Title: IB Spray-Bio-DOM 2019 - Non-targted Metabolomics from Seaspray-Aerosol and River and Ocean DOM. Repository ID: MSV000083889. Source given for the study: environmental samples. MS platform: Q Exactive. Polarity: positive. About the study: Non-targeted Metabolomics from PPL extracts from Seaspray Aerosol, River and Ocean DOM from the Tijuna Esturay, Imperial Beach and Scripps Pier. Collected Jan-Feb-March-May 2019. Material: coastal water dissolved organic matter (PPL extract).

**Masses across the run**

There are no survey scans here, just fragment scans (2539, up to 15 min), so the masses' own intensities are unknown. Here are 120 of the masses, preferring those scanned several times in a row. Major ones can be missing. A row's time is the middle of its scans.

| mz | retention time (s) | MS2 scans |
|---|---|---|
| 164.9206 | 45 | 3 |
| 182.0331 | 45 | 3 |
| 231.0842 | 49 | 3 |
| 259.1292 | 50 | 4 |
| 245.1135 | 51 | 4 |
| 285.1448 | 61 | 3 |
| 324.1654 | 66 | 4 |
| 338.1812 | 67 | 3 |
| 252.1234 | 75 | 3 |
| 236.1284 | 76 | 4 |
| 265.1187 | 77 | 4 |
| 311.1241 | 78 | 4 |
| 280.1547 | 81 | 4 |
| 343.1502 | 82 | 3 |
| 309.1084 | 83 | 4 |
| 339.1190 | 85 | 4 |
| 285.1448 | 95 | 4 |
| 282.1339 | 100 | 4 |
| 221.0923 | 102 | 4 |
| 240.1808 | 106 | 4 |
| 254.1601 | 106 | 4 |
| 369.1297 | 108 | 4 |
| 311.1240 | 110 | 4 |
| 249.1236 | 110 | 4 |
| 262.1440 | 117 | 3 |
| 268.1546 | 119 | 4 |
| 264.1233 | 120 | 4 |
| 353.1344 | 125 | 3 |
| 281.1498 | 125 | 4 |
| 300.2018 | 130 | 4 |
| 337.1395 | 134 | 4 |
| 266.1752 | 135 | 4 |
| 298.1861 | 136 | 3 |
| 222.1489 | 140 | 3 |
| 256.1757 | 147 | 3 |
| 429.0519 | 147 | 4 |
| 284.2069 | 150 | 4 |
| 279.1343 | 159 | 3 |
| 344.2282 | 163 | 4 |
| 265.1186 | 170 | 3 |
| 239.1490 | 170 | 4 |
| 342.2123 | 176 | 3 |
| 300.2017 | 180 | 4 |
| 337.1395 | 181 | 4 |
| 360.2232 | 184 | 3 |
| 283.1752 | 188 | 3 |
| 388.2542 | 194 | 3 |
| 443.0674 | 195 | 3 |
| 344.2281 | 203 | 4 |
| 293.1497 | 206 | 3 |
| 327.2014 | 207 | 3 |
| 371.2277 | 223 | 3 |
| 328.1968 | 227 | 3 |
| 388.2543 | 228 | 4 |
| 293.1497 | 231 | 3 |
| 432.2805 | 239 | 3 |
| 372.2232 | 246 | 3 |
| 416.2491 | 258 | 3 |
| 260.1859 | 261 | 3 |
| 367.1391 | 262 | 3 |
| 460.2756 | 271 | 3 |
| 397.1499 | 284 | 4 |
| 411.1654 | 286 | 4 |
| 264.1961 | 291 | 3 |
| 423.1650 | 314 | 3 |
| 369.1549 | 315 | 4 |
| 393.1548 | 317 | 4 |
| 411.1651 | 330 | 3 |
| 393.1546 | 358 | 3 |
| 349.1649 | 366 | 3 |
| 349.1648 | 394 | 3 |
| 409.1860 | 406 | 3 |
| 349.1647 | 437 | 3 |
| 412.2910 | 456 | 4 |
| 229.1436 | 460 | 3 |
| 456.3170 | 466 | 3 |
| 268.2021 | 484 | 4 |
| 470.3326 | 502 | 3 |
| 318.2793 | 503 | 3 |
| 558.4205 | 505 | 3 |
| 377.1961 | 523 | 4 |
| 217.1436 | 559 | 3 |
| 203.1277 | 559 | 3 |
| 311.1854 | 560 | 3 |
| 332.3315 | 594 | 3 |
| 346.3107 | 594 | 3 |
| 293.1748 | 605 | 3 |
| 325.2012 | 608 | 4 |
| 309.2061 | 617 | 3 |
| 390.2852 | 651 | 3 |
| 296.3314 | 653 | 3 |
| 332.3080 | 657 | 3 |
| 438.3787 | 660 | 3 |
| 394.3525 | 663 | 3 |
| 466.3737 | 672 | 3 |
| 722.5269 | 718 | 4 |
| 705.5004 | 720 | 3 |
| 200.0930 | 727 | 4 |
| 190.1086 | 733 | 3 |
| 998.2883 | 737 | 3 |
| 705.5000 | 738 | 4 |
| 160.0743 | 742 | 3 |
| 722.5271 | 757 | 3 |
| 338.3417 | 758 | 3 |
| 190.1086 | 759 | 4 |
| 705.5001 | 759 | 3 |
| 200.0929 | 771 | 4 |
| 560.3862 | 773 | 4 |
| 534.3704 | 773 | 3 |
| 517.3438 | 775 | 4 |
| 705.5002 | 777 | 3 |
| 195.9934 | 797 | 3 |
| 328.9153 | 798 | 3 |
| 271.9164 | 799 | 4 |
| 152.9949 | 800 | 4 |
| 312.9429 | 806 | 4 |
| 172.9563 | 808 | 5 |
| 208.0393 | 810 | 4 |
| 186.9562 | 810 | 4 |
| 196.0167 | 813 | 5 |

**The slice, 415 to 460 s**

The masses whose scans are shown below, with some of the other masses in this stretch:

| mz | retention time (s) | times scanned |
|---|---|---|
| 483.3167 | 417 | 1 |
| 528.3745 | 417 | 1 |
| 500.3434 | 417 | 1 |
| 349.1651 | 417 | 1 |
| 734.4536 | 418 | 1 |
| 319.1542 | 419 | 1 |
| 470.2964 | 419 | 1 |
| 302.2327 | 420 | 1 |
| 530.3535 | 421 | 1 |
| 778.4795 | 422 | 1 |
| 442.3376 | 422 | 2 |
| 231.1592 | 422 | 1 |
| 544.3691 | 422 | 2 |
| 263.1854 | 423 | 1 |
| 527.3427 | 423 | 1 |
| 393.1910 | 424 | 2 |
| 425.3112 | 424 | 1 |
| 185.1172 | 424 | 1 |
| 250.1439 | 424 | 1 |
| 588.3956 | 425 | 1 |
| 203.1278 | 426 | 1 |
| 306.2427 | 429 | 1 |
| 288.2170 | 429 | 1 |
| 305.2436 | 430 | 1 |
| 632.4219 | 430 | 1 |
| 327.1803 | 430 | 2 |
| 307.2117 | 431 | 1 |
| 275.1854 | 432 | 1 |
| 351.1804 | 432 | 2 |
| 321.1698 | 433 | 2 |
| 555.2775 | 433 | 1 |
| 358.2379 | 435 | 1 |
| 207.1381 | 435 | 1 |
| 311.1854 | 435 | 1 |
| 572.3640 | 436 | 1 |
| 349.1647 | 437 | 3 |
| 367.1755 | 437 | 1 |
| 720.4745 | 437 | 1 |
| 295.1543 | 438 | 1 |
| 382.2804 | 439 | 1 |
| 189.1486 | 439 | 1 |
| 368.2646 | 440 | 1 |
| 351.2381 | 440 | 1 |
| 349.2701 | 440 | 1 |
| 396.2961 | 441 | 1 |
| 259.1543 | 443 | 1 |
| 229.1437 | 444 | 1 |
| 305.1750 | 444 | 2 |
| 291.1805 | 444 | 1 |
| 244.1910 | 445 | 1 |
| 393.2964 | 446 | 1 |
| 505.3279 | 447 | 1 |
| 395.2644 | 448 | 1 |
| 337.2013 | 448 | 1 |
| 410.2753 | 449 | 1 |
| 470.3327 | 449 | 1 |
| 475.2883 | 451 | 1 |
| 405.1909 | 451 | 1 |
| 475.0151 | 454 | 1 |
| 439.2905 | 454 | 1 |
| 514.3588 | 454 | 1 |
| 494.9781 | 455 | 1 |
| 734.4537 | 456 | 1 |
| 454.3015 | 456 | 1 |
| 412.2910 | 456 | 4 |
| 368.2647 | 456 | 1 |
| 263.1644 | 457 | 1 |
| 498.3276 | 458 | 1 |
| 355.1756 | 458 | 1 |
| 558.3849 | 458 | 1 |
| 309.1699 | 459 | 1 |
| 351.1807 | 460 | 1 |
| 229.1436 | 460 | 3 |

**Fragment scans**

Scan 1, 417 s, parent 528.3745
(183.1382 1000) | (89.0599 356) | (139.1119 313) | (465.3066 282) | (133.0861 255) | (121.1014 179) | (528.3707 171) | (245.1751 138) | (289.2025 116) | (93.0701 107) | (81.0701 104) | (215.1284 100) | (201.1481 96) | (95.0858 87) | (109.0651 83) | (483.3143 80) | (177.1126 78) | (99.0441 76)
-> Assigned ions: 183.1382 C11H19O2+, 89.0599 C4H9O2+. Likely formula C25H50O10 ([M+NH4]+, ion C25H54NO10+). (p = 0.85)

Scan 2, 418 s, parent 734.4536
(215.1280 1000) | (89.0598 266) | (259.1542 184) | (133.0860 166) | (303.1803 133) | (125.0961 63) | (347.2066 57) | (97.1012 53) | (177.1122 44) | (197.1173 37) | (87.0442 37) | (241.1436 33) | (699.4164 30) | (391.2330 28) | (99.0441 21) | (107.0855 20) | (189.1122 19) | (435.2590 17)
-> Assigned ions: 259.1542 C13H23O5+, 215.1280 C11H19O4+, 89.0598 C4H9O2+. Likely formula C33H64O16 ([M+NH4]+, ion C33H68NO16+). (p = 0.87)

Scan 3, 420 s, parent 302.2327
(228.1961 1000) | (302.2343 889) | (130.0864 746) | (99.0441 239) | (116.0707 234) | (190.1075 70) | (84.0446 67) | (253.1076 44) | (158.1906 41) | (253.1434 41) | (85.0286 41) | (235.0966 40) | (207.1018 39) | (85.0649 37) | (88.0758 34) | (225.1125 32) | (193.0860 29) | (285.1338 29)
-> Likely formula C16H31NO4 ([M+H]+, ion C16H32NO4+). (p = 0.76)

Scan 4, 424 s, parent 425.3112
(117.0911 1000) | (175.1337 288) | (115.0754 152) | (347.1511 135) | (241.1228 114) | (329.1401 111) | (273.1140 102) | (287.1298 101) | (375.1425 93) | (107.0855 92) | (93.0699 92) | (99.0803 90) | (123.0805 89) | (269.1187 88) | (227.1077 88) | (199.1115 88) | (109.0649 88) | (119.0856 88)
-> Tentatively PPG (7), CC(O)COC(C)COC(C)COC(C)COC(C)COC(C)COC(C)CO (C21H44O8, [M+H]+). (p = 0.63). Likely class: Organooxygen compounds.
Candidates for C21H44O8 [M+H]+, with the chance of each:
PPG (7), CC(O)COC(C)COC(C)COC(C)COC(C)COC(C)COC(C)CO 63%
CC(O)COCC(C)OCC(C)OCC(C)OCC(C)OCC(C)OCC(C)O 8%
other 29%

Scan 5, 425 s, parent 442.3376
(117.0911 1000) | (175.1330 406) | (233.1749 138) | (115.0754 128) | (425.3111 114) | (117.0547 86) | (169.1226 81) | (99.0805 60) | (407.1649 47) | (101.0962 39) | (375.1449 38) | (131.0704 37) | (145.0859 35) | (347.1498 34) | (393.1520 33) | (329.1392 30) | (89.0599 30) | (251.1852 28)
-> Comes out with scan 4, and the two masses fit one molecule, C21H44O8, as [M+H]+ there and [M+NH4]+ here. Neutral losses: NH3 to 425.3111. Fragment formulas: 233.1749 C12H25O4+, 175.1330 C9H19O3+, 117.0911 C6H13O2+. Tentatively PPG (7), CC(O)COC(C)COC(C)COC(C)COC(C)COC(C)COC(C)CO (C21H44O8, [M+NH4]+). (p = 0.64). Likely class: Organooxygen compounds.
Candidates for C21H44O8 [M+NH4]+, with the chance of each:
PPG (7), CC(O)COC(C)COC(C)COC(C)COC(C)COC(C)COC(C)CO 64%
CC(O)COCC(C)OCC(C)OCC(C)OCC(C)OCC(C)OCC(C)O 4%
other 32%

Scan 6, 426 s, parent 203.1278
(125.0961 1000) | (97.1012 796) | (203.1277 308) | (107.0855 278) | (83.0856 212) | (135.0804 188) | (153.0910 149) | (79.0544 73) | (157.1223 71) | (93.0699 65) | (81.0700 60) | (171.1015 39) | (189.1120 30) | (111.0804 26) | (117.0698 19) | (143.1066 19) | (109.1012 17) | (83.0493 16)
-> Assigned product ions: 153.0910 C9H13O2+, 135.0804 C9H11O+, 125.0961 C8H13O+, 107.0855 C8H11+, 97.1012 C7H13+, 83.0856 C6H11+. Tentatively COC(=O)CCCCCCCC(=O)O or a related isomer (C10H18O4, [M+H]+). (p = 0.52).
Candidates for C10H18O4 [M+H]+, with the chance of each:
COC(=O)CCCCCCCC(=O)O 39%
Sebacic acid, O=C(O)CCCCCCCCC(=O)O 9%
other 52%

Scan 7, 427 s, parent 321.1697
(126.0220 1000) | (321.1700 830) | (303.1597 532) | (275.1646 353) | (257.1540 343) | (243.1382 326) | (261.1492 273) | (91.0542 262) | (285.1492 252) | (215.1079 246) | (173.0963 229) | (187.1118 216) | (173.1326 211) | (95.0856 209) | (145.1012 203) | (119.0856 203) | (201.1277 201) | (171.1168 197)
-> Neutral losses: H2O to 303.1597, CH2O2 to 275.1646, C2H4O2 to 261.1492, CH2O2 + H2O to 257.1540. Assigned ions: 303.1597 C18H23O4+, 275.1646 C17H23O3+, 257.1540 C17H21O2+. Likely formula C18H24O5 ([M+H]+, ion C18H25O5+). (p = 0.85)

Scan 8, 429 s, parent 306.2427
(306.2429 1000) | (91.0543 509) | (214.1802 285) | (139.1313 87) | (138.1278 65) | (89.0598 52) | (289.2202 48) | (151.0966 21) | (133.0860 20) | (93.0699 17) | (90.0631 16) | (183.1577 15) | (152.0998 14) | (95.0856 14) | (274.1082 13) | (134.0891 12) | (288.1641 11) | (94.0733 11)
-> Assigned product ions: 214.1802 C12H24NO2+, 138.1278 C9H16N+, 91.0543 C7H7+. Likely formula C19H32NO2 ([M]+, ion C19H32NO2+). (p = 0.82).
Candidates, with the chance of each:
C[N+](C)(CCCCCCCCCC(=O)O)Cc1ccccc1 as [M]+ (in silico) 16%
O=C(O)CCCCCCCCCCCNCc1ccccc1 as [M+H]+ (in silico) 3%
other 81%

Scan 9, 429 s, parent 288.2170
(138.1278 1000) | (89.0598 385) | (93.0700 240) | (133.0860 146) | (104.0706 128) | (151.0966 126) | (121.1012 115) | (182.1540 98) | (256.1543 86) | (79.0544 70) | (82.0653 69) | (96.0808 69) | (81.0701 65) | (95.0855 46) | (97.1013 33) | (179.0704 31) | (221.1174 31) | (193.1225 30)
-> Composition C15H30NO4+; not identified further. (p = 0.97)

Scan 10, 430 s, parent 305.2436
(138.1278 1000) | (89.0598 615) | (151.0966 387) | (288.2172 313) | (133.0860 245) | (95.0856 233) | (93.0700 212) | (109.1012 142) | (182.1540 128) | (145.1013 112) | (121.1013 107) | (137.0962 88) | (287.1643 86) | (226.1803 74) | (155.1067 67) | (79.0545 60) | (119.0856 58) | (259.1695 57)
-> Assigned product ions: 288.2172 C15H30NO4+, 151.0966 C6H15O4+, 138.1278 C9H16N+, 109.1012 C8H13+, 95.0856 C7H11+, 93.0700 C7H9+. Tentative composition C15H33N2O4+. (p = 0.81)

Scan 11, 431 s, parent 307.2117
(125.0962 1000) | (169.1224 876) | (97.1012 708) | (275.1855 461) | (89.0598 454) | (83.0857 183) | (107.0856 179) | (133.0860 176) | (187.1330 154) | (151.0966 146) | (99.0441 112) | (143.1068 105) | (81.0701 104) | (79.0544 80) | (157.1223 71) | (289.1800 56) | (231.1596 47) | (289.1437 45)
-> Likely formula C15H30O6 ([M+H]+, ion C15H31O6+). (p = 1.00). Likely class: Fatty Acyls.
Candidates for C15H30O6 [M+H]+, with the chance of each:
COCCCCCCCC(=O)OCCOCCOCCO (in silico) 7%
COC(=O)CCCCCCCOCCOCCOCCO (in silico) 3%
other 90%

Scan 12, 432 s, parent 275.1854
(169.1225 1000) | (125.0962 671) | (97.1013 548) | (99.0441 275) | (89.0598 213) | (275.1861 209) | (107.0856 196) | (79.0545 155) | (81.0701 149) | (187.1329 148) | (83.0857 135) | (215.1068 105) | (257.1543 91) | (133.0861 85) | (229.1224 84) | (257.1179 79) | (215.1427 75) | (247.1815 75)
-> Composition C14H27O5+; not identified further. (p = 1.00)

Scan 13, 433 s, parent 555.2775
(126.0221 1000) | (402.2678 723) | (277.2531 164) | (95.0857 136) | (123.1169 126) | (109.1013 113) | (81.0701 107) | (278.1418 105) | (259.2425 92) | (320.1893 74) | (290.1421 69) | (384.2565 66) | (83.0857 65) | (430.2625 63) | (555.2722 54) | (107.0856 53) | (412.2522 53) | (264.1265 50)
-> Fragments: 402.2678 C21H40NO4S+, 277.2531 C19H33O+, 126.0221 C2H8NO3S+, 123.1169 C9H15+, 109.1013 C8H13+, 95.0857 C7H11+. Likely formula C24H46N2O8S2 ([M+H]+, ion C24H47N2O8S2+). (p = 0.76)

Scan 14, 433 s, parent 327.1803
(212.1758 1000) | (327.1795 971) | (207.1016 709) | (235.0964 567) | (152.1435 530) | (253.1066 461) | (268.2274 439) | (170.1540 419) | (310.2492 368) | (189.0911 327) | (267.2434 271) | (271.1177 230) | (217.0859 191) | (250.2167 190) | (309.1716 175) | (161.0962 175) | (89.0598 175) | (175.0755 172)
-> Neutral losses: C4H8 to 271.1177. Likely formula C17H26O6 ([M+H]+, ion C17H27O6+).

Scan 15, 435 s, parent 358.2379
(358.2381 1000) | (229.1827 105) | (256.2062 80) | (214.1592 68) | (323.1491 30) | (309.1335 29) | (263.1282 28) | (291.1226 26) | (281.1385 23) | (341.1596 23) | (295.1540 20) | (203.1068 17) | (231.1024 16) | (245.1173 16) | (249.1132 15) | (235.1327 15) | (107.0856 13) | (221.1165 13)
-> Fragments: 256.2062 C18H26N+, 231.1024 C14H15O3+, 214.1592 C15H20N+, 203.1068 C13H15O2+. Tentative composition C22H32NO3+. (p = 0.64)

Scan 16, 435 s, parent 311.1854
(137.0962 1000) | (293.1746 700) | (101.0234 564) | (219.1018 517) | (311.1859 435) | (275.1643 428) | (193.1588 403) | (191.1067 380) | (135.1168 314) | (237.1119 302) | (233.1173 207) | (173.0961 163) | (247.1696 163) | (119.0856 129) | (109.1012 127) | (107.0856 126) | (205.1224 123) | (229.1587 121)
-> Composition C17H27O5+; not identified further. (p = 0.99)

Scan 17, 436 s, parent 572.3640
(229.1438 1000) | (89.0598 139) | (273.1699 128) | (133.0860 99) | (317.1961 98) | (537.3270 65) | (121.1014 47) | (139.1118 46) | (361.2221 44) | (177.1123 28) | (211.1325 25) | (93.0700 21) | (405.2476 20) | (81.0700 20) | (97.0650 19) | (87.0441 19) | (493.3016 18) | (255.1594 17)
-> Peaks explained: 273.1699 C14H25O5+, 229.1438 C12H21O4+, 89.0598 C4H9O2+. Tentatively O=C(CCCCCCCCC(=O)OCCOCCOCCOCCO)OCCOCCOCCOCCO (C26H50O12, [M+NH4]+). (p = 0.67).
Candidates for C26H50O12 [M+NH4]+, with the chance of each:
O=C(CCCCCCCCC(=O)OCCOCCOCCOCCO)OCCOCCOCCOCCO 67%
other 33%

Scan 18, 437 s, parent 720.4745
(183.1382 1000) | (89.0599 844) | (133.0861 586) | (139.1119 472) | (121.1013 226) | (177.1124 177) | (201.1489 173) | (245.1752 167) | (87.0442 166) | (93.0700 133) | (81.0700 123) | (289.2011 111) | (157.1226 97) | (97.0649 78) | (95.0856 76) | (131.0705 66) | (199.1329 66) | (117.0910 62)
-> Likely formula C33H66O15 ([M+NH4]+, ion C33H70NO15+). (p = 0.94)

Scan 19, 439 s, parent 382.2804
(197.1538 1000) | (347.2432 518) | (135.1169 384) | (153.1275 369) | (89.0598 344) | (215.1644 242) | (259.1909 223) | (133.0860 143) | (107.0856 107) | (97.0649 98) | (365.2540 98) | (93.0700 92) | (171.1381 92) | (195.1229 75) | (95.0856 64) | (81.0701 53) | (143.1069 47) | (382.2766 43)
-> Neutral losses: H2O + NH3 to 347.2432. Fragments: 347.2432 C18H35O6+, 197.1538 C12H21O2+, 135.1169 C10H15+. Tentatively O=C(CCCCCCCCCO)OCCOCCOCCOCCO or a related isomer (C18H36O7, [M+NH4]+). (p = 0.51).
Candidates for C18H36O7 [M+NH4]+, with the chance of each:
O=C(CCCCCCCCCO)OCCOCCOCCOCCO 37%
other 63%

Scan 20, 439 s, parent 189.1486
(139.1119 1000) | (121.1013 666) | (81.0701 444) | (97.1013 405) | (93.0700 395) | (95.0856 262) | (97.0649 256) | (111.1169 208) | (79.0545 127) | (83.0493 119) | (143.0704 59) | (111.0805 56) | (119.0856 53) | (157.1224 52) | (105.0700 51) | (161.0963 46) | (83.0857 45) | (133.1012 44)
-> Level 3: related to the [M+H]+ ion of Sebacic acid, O=C(O)CCCCCCCCC(=O)O, with +H2 -O (-13.9793 Da). So [M+H]+ of C10H20O3. The link is tentative.

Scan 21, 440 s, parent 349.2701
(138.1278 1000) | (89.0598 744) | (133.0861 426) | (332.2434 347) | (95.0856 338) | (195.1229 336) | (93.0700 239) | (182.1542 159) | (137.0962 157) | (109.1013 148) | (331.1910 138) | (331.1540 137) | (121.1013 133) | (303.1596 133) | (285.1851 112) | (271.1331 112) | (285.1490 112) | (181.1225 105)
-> Neutral losses: NH3 to 332.2434. Tentative composition C17H37N2O5+. (p = 0.56)

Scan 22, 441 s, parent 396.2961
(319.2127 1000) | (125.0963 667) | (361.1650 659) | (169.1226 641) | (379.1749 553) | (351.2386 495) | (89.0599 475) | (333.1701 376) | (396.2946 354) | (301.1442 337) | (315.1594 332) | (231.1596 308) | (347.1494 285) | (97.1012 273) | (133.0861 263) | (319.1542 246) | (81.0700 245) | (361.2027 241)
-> Neutral losses: C2H7N to 351.2386. Likely formula C19H38O7 ([M+NH4]+, ion C19H42NO7+). This scan alone may not settle the call. (p = 0.70)

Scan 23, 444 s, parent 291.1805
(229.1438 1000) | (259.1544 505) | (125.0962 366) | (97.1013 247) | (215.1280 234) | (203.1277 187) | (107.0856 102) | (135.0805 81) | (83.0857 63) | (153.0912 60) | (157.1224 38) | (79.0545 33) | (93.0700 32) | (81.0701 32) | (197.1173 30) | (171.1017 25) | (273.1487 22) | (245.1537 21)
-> Likely formula C14H26O6 ([M+H]+, ion C14H27O6+). (p = 1.00)

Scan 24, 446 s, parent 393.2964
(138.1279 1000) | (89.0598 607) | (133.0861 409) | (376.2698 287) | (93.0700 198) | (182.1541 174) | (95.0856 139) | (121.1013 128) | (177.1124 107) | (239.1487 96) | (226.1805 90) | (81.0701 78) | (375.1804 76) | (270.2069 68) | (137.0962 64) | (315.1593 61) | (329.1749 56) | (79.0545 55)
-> Assigned product ions: 138.1279 C9H16N+, 89.0598 C4H9O2+. Tentative composition C19H41N2O6+. (p = 0.52)

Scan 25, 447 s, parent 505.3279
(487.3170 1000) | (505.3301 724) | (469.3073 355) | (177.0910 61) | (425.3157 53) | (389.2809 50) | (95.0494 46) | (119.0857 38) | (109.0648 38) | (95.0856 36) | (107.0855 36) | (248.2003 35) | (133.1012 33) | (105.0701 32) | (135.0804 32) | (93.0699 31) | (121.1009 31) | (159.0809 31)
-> Composition C28H45N2O6+; not identified further. (p = 1.00)

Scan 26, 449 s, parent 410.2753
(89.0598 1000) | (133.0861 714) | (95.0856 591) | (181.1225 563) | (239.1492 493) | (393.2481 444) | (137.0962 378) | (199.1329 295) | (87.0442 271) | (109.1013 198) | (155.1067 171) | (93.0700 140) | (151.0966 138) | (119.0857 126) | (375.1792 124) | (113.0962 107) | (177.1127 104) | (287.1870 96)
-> Likely formula C19H36O8 ([M+NH4]+, ion C19H40NO8+). (p = 1.00)

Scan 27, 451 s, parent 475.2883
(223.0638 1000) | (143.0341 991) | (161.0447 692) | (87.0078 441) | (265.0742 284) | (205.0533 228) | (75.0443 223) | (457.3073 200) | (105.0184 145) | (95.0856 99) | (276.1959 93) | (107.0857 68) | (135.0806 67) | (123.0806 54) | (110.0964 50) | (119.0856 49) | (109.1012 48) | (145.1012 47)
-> Fragments with one fitting formula: 161.0447 C6H9O5+, 143.0341 C6H7O4+, 105.0184 C3H5O4+, 87.0078 C3H3O3+, 75.0443 C3H7O2+.

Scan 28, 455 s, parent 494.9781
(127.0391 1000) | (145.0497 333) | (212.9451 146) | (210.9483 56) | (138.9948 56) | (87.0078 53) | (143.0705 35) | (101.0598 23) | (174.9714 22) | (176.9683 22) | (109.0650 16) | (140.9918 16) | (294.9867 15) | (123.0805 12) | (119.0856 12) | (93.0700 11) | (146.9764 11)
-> Fragments with one fitting formula: 145.0497 C6H9O4+, 127.0391 C6H7O3+, 87.0078 C3H3O3+.

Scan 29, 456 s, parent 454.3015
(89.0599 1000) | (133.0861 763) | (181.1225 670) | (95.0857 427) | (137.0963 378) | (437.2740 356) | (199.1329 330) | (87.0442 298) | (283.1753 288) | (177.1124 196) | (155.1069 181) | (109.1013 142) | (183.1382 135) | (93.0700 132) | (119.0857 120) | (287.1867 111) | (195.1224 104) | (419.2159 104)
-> Likely formula C21H40O9 ([M+NH4]+, ion C21H44NO9+). (p = 0.98)

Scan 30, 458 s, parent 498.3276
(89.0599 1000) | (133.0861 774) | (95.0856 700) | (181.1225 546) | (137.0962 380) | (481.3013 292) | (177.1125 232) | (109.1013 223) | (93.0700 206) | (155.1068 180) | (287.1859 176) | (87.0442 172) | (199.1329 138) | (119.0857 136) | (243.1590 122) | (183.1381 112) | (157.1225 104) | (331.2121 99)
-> Fragments: 133.0861 C6H13O3+, 95.0856 C7H11+, 89.0599 C4H9O2+. Likely formula C23H44O10 ([M+NH4]+, ion C23H48NO10+). (p = 0.95)

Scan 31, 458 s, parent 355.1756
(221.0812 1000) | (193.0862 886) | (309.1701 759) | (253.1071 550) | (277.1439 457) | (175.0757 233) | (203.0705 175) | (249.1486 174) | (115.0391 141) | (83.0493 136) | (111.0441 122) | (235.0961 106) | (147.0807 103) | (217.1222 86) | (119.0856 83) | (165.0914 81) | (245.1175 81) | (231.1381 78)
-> Likely formula C18H26O7 ([M+H]+, ion C18H27O7+). (p = 0.70)

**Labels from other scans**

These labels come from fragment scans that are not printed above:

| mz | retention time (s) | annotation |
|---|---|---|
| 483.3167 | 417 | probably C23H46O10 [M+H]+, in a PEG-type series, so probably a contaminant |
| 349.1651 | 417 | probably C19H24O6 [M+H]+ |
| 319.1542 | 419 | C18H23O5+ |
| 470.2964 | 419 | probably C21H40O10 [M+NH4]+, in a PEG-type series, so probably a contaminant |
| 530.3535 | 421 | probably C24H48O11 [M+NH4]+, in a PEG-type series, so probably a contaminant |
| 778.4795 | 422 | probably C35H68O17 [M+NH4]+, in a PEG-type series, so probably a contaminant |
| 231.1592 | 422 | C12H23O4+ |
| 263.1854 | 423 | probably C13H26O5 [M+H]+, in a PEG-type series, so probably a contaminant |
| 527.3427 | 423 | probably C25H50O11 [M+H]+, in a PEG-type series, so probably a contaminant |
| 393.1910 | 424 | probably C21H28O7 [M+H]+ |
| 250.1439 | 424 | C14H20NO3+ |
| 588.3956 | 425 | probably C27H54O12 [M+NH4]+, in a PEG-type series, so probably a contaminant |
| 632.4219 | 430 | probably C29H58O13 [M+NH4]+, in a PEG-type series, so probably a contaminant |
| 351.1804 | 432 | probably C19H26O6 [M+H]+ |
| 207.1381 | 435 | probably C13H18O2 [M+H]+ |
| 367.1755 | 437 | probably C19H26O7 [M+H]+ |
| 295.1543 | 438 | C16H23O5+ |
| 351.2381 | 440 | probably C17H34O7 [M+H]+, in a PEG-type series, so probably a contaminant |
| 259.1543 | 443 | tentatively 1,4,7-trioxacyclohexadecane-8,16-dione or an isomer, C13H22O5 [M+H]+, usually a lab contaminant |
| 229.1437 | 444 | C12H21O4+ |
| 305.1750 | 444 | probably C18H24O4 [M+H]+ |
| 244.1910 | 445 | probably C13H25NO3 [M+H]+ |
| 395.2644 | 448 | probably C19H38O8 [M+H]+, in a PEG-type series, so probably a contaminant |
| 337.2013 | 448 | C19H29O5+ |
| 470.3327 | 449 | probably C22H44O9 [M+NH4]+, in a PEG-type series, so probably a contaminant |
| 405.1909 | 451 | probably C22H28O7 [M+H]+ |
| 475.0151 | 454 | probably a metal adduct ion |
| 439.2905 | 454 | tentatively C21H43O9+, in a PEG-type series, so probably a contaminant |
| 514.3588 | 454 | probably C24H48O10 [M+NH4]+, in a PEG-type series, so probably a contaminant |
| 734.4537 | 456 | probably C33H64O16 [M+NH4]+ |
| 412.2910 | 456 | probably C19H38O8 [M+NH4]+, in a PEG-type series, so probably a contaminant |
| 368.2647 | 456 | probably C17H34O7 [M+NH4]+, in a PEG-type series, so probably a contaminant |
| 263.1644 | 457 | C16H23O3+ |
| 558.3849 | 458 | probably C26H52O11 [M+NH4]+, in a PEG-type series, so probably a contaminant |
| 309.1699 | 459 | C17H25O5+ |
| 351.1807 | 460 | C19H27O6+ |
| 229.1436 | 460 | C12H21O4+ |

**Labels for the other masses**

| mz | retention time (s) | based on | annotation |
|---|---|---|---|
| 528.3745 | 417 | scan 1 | probably C25H50O10 [M+NH4]+, in a PEG-type series, so probably a contaminant |
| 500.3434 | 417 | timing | probably [M+NH4]+ of the molecule that gives 483.3167 (C23H46O10), in a PEG-type series, so probably a contaminant |
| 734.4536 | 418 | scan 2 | probably C33H64O16 [M+NH4]+, in a PEG-type series, so probably a contaminant |
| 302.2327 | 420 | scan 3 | probably C16H31NO4 [M+H]+ |
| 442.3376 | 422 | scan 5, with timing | probably [M+NH4]+ of the molecule that gives 425.3112 (tentatively PPG (7)), usually a lab contaminant |
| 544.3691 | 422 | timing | probably [M+NH4]+ of the molecule that gives 527.3427 (C25H50O11), in a PEG-type series, so probably a contaminant |
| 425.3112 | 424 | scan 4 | tentatively PPG (7), C21H44O8 [M+H]+, usually a lab contaminant |
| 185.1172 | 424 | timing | probably [M+H-H2O]+ of the molecule that gives 203.1278 (tentatively COC(=O)CCCCCCCC(=O)O or an isomer) |
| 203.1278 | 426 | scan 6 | tentatively COC(=O)CCCCCCCC(=O)O or an isomer, C10H18O4 [M+H]+ |
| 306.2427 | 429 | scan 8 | probably C19H32NO2 [M]+ |
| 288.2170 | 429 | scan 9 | C15H30NO4+ |
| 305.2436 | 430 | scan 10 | tentatively C15H33N2O4+ |
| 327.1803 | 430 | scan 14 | probably C17H26O6 [M+H]+ |
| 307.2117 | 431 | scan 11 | probably C15H30O6 [M+H]+, in a PEG-type series, so probably a contaminant |
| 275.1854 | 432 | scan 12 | C14H27O5+ |
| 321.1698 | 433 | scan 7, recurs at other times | probably C18H24O5 [M+H]+ (perhaps background, or a peak's tail) |
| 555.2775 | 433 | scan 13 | probably C24H46N2O8S2 [M+H]+ |
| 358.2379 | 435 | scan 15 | tentatively C22H32NO3+ |
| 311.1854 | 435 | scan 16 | C17H27O5+ |
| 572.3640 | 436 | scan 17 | tentatively O=C(CCCCCCCCC(=O)OCCOCCOCCOCCO)OCCOCCOCCOCCO, C26H50O12 [M+NH4]+, usually a lab contaminant |
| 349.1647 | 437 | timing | probably [M+H-H2O]+ of the molecule that gives 367.1755 (C19H26O7) |
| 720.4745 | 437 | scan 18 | probably C33H66O15 [M+NH4]+, in a PEG-type series, so probably a contaminant |
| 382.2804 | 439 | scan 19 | tentatively O=C(CCCCCCCCCO)OCCOCCOCCOCCO or an isomer, C18H36O7 [M+NH4]+, usually a lab contaminant |
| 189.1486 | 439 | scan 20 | probably C10H20O3 [M+H]+, in a PEG-type series, so probably a contaminant |
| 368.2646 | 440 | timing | probably [M+NH4]+ of the molecule that gives 351.2381 (C17H34O7), in a PEG-type series, so probably a contaminant |
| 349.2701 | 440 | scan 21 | tentatively C17H37N2O5+ |
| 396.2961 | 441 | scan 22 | probably C19H38O7 [M+NH4]+ |
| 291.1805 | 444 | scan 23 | probably C14H26O6 [M+H]+ |
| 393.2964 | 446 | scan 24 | tentatively C19H41N2O6+ |
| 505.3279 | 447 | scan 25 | C28H45N2O6+ |
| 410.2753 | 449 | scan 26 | probably C19H36O8 [M+NH4]+ |
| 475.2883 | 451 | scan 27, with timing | probably [M+Na]+ of the molecule that gives 470.3327 (C22H44O9), in a PEG-type series, so probably a contaminant |
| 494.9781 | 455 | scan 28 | unassigned |
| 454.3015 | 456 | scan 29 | probably C21H40O9 [M+NH4]+ |
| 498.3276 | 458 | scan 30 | probably C23H44O10 [M+NH4]+ |
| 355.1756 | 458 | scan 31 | probably C18H26O7 [M+H]+ |

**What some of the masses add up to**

- At 417 s, 2 masses probably come from one molecule, C23H46O10, in a PEG-type series, so probably a contaminant: 483.3167 [M+H]+ and 500.3434 [M+NH4]+.
- At 423 s, 2 masses probably come from one molecule, C25H50O11, in a PEG-type series, so probably a contaminant: 527.3427 [M+H]+ and 544.3691 [M+NH4]+.
- At 424 s, 2 masses probably come from one molecule, tentatively PPG (7) (C21H44O8), usually a lab contaminant: 425.3112 [M+H]+ and 442.3376 [M+NH4]+.
- At 426 s, 2 masses probably come from one molecule, tentatively COC(=O)CCCCCCCC(=O)O or an isomer (C10H18O4): 203.1278 [M+H]+ and 185.1172 [M+H-H2O]+.
- At 437 s, 2 masses probably come from one molecule, C19H26O7: 367.1755 [M+H]+ and 349.1647 [M+H-H2O]+.
- At 440 s, 2 masses probably come from one molecule, C17H34O7, in a PEG-type series, so probably a contaminant: 351.2381 [M+H]+ and 368.2646 [M+NH4]+.
- At 449 s, 2 masses probably come from one molecule, C22H44O9, in a PEG-type series, so probably a contaminant: 470.3327 [M+NH4]+ and 475.2883 [M+Na]+.